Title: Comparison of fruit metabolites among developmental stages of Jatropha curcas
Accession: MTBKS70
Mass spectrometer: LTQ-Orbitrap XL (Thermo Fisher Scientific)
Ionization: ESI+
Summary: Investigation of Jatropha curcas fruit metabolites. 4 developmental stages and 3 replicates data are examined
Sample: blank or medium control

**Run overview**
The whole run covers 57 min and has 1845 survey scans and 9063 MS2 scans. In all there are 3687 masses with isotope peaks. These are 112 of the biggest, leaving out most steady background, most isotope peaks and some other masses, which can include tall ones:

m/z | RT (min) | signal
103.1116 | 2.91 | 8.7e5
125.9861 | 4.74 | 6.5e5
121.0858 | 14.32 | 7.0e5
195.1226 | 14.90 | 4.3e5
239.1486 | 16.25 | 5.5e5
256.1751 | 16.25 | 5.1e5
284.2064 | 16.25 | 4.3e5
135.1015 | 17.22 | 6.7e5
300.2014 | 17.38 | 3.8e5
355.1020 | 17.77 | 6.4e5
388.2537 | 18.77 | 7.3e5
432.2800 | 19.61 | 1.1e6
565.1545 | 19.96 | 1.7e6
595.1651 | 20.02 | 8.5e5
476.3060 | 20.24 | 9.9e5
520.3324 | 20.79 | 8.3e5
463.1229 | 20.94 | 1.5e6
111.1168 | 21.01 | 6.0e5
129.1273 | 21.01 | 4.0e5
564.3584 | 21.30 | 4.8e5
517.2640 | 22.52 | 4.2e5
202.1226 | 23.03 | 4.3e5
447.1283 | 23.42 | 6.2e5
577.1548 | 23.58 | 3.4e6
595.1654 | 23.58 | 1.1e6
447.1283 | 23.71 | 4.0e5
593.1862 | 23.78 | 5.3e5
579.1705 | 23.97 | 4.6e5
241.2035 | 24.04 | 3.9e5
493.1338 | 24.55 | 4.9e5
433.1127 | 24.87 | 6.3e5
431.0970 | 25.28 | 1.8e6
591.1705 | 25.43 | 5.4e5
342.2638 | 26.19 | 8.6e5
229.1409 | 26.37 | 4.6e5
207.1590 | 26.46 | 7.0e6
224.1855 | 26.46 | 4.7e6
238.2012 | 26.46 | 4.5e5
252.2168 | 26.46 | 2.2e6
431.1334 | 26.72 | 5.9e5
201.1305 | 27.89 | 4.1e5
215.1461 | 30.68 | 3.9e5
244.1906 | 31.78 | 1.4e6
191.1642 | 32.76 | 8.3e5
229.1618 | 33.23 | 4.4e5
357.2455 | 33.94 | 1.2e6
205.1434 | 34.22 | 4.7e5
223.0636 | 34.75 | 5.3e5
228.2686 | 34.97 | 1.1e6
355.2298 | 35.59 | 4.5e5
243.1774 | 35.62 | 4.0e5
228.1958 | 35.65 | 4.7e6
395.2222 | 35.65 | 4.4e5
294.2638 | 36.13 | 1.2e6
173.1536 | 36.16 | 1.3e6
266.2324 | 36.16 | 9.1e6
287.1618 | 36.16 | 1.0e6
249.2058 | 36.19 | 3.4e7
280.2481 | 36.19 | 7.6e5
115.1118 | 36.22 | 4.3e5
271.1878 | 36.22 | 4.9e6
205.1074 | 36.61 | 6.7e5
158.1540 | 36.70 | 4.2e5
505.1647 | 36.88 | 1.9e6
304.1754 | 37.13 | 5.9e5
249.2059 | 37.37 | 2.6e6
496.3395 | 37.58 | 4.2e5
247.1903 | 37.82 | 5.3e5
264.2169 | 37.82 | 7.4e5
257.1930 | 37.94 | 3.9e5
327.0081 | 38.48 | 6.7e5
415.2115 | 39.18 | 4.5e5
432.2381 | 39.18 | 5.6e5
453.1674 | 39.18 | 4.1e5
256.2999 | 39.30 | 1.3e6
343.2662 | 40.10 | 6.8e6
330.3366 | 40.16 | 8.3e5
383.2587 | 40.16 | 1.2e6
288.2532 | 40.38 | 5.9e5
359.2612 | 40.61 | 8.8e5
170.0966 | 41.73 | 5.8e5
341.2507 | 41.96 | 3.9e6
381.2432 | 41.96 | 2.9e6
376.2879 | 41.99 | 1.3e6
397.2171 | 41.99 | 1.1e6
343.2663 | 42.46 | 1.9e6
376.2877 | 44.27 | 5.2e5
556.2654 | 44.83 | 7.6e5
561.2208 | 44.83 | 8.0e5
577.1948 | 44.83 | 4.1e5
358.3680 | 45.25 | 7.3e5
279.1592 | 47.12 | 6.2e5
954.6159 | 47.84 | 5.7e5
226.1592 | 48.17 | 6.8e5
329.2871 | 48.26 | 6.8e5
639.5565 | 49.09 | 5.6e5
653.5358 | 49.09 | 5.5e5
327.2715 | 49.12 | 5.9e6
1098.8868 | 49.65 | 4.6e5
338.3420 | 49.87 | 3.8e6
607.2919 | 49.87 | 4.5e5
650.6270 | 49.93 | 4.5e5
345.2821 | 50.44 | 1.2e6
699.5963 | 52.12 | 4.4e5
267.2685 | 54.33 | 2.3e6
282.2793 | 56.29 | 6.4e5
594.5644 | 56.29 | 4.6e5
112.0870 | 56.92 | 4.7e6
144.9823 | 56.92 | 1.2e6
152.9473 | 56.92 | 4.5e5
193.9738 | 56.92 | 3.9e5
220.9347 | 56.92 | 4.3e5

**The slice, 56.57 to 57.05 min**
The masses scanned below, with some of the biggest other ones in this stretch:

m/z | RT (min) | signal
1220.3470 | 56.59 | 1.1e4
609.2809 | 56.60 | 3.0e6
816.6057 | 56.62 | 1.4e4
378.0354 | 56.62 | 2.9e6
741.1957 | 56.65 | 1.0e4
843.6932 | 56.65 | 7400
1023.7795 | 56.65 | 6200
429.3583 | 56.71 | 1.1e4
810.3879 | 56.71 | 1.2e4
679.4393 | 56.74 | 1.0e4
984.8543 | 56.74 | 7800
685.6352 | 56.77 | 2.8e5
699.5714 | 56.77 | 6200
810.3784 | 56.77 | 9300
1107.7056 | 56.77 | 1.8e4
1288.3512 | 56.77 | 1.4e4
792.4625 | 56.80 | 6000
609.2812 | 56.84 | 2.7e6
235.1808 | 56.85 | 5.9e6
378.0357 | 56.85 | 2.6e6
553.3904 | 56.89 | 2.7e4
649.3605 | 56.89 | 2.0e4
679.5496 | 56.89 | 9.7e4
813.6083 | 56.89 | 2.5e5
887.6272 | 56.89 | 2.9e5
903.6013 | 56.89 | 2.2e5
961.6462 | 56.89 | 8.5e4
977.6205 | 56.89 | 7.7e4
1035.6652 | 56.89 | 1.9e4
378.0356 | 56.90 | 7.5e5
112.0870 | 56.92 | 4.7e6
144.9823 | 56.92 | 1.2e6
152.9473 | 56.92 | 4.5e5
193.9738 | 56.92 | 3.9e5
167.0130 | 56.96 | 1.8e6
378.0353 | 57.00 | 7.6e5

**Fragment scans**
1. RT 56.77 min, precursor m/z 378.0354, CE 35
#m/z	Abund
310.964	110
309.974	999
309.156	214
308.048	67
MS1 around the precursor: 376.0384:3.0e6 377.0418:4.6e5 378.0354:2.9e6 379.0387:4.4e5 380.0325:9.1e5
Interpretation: Likely inorganic or metal-containing ion. A better scan would help confirm this.

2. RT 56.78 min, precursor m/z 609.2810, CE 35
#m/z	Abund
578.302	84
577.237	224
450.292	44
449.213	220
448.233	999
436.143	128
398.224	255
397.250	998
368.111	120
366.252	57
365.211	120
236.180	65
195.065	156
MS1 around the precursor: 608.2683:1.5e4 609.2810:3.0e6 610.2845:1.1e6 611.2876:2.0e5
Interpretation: Tentatively Reserpine, COC(=O)C1C2CC3c4[nH]c5cc(OC)ccc5c4CCN3CC2CC(OC(=O)c2cc(OC)c(OC)c(OC)c2)C1OC (C33H40N2O9, [M+H]+). A better scan would help confirm this.
Structure candidates for C33H40N2O9 [M+H]+, most likely first: Reserpine, COC(=O)C1C2CC3c4[nH]c5cc(OC)ccc5c4CCN3CC2CC(OC(=O)c2cc(OC)c(OC)c(OC)c2)C1OC 52% | Methoserpidine, COC(=O)C1C2CC3c4[nH]c5ccc(OC)cc5c4CCN3CC2CC(OC(=O)c2cc(OC)c(OC)c(OC)c2)C1OC 11% | none of these 37%
Assigned peaks: 448.233 C24H34NO7+ | 436.143 C24H22NO7+ | 368.111 C20H18NO6+ | 365.211 C24H29O3+ | 195.065 C10H11O4+

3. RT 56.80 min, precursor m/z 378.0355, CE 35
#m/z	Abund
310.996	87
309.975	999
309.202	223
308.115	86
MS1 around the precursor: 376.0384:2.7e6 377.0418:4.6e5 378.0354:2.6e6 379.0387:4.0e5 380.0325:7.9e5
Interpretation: Likely inorganic or metal-containing ion. A better scan would help confirm this.

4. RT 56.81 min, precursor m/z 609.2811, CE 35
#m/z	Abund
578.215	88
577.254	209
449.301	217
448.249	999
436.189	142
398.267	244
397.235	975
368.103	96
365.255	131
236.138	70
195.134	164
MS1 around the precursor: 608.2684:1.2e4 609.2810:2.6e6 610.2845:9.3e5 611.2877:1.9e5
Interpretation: Tentatively Reserpine, COC(=O)C1C2CC3c4[nH]c5cc(OC)ccc5c4CCN3CC2CC(OC(=O)c2cc(OC)c(OC)c(OC)c2)C1OC (C33H40N2O9, [M+H]+). A better scan would help confirm this.
Structure candidates for C33H40N2O9 [M+H]+, most likely first: Reserpine, COC(=O)C1C2CC3c4[nH]c5cc(OC)ccc5c4CCN3CC2CC(OC(=O)c2cc(OC)c(OC)c(OC)c2)C1OC 52% | Methoserpidine, COC(=O)C1C2CC3c4[nH]c5ccc(OC)cc5c4CCN3CC2CC(OC(=O)c2cc(OC)c(OC)c(OC)c2)C1OC 11% | none of these 37%
Assigned peaks: 577.254 C32H37N2O8+ (CH4O lost) | 449.301 C30H41O3+ | 448.249 C28H34NO4+ | 398.267 C25H36NO3+ | 195.134 C7H19N2O4+

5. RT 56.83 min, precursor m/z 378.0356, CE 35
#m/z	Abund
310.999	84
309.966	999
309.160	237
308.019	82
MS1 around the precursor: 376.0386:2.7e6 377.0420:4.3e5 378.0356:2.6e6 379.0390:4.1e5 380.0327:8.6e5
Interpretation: Likely inorganic or metal-containing ion. A better scan would help confirm this.

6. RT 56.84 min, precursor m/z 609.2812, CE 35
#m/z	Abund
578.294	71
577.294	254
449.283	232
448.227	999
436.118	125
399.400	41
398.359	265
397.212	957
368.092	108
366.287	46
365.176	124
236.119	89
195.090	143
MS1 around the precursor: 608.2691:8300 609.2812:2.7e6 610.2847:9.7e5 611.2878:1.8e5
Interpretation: Tentatively Reserpine, COC(=O)C1C2CC3c4[nH]c5cc(OC)ccc5c4CCN3CC2CC(OC(=O)c2cc(OC)c(OC)c(OC)c2)C1OC (C33H40N2O9, [M+H]+).
Structure candidates for C33H40N2O9 [M+H]+, most likely first: Reserpine, COC(=O)C1C2CC3c4[nH]c5cc(OC)ccc5c4CCN3CC2CC(OC(=O)c2cc(OC)c(OC)c(OC)c2)C1OC 56% | none of these 44%
Assigned peaks: 449.283 C28H37N2O3+ | 448.227 C31H30NO2+ | 397.212 C23H29N2O4+ | 365.176 C23H25O4+ | 195.090 C13H11N2+

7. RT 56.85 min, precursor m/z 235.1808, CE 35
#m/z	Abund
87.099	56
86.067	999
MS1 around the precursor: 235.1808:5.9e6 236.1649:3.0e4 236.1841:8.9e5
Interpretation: Tentative composition C14H23N2O+. Some main peaks are unassigned, so the spectrum may be mixed.

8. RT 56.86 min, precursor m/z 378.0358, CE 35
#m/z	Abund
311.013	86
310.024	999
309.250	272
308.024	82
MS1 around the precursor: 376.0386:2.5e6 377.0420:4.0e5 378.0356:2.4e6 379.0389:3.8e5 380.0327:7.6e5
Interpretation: Likely inorganic or metal-containing ion. A better scan would help confirm this.

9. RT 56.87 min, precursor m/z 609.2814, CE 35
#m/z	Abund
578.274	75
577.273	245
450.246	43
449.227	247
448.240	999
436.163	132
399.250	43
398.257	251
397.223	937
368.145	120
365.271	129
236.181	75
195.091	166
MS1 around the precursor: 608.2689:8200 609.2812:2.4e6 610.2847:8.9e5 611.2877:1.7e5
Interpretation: Tentatively Reserpine, COC(=O)C1C2CC3c4[nH]c5cc(OC)ccc5c4CCN3CC2CC(OC(=O)c2cc(OC)c(OC)c(OC)c2)C1OC (C33H40N2O9, [M+H]+). A better scan would help confirm this.
Structure candidates for C33H40N2O9 [M+H]+, most likely first: Reserpine, COC(=O)C1C2CC3c4[nH]c5cc(OC)ccc5c4CCN3CC2CC(OC(=O)c2cc(OC)c(OC)c(OC)c2)C1OC 52% | Methoserpidine, COC(=O)C1C2CC3c4[nH]c5ccc(OC)cc5c4CCN3CC2CC(OC(=O)c2cc(OC)c(OC)c(OC)c2)C1OC 11% | none of these 37%
Assigned peaks: 397.223 C21H33O7+ | 195.091 C13H11N2+

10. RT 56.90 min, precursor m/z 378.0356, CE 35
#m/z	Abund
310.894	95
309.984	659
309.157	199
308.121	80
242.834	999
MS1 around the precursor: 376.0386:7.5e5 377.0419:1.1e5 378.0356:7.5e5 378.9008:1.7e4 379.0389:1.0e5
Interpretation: Likely inorganic or metal-containing ion.

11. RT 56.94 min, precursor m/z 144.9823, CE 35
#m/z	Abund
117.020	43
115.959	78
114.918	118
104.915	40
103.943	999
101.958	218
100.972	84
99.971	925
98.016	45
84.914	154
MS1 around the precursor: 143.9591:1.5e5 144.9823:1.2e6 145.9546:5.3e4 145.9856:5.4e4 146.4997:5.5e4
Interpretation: Likely inorganic or metal-containing ion.

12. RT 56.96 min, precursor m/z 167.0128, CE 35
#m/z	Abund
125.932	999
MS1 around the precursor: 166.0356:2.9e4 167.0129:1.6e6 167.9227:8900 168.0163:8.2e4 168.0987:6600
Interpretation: Likely inorganic or metal-containing ion.

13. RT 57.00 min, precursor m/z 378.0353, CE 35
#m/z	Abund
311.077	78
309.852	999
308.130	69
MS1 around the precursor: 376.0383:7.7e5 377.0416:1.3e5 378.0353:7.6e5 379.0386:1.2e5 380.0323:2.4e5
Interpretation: Likely inorganic or metal-containing ion. A better scan would help confirm this.

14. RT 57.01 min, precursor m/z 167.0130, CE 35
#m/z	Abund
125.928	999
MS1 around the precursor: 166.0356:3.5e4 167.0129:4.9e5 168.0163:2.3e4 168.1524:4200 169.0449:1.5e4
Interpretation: Likely inorganic or metal-containing ion.

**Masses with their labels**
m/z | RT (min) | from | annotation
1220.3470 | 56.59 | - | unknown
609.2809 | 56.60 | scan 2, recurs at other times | tentatively Reserpine, C33H40N2O9 [M+H]+, often an added standard (perhaps background, or a peak's tail)
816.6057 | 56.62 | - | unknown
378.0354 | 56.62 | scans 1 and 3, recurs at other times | probably an inorganic or metal-containing ion (perhaps background, or a peak's tail)
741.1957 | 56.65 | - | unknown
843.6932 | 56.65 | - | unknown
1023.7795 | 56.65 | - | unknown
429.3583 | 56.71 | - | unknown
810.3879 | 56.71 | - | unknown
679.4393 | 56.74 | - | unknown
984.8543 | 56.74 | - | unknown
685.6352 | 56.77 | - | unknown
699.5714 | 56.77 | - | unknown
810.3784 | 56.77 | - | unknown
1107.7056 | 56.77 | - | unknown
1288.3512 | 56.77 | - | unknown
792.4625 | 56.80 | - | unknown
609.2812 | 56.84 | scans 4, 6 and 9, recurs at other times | tentatively Reserpine, C33H40N2O9 [M+H]+, often an added standard (perhaps background, or a peak's tail)
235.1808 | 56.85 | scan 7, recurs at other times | tentatively C14H23N2O+ (the spectrum may be mixed) (perhaps background, or a peak's tail)
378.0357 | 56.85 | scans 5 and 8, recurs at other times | probably an inorganic or metal-containing ion (perhaps background, or a peak's tail)
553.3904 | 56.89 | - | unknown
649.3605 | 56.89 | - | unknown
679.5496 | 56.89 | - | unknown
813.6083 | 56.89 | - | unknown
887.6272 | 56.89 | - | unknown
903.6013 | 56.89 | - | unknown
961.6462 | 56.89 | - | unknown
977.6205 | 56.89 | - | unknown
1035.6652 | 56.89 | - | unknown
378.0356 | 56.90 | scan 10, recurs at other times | probably an inorganic or metal-containing ion (perhaps background, or a peak's tail)
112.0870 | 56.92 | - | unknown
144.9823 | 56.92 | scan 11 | probably an inorganic or metal-containing ion
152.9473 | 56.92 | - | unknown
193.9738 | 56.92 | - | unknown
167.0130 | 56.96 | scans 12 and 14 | probably an inorganic or metal-containing ion
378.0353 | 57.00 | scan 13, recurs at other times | probably an inorganic or metal-containing ion (perhaps background, or a peak's tail)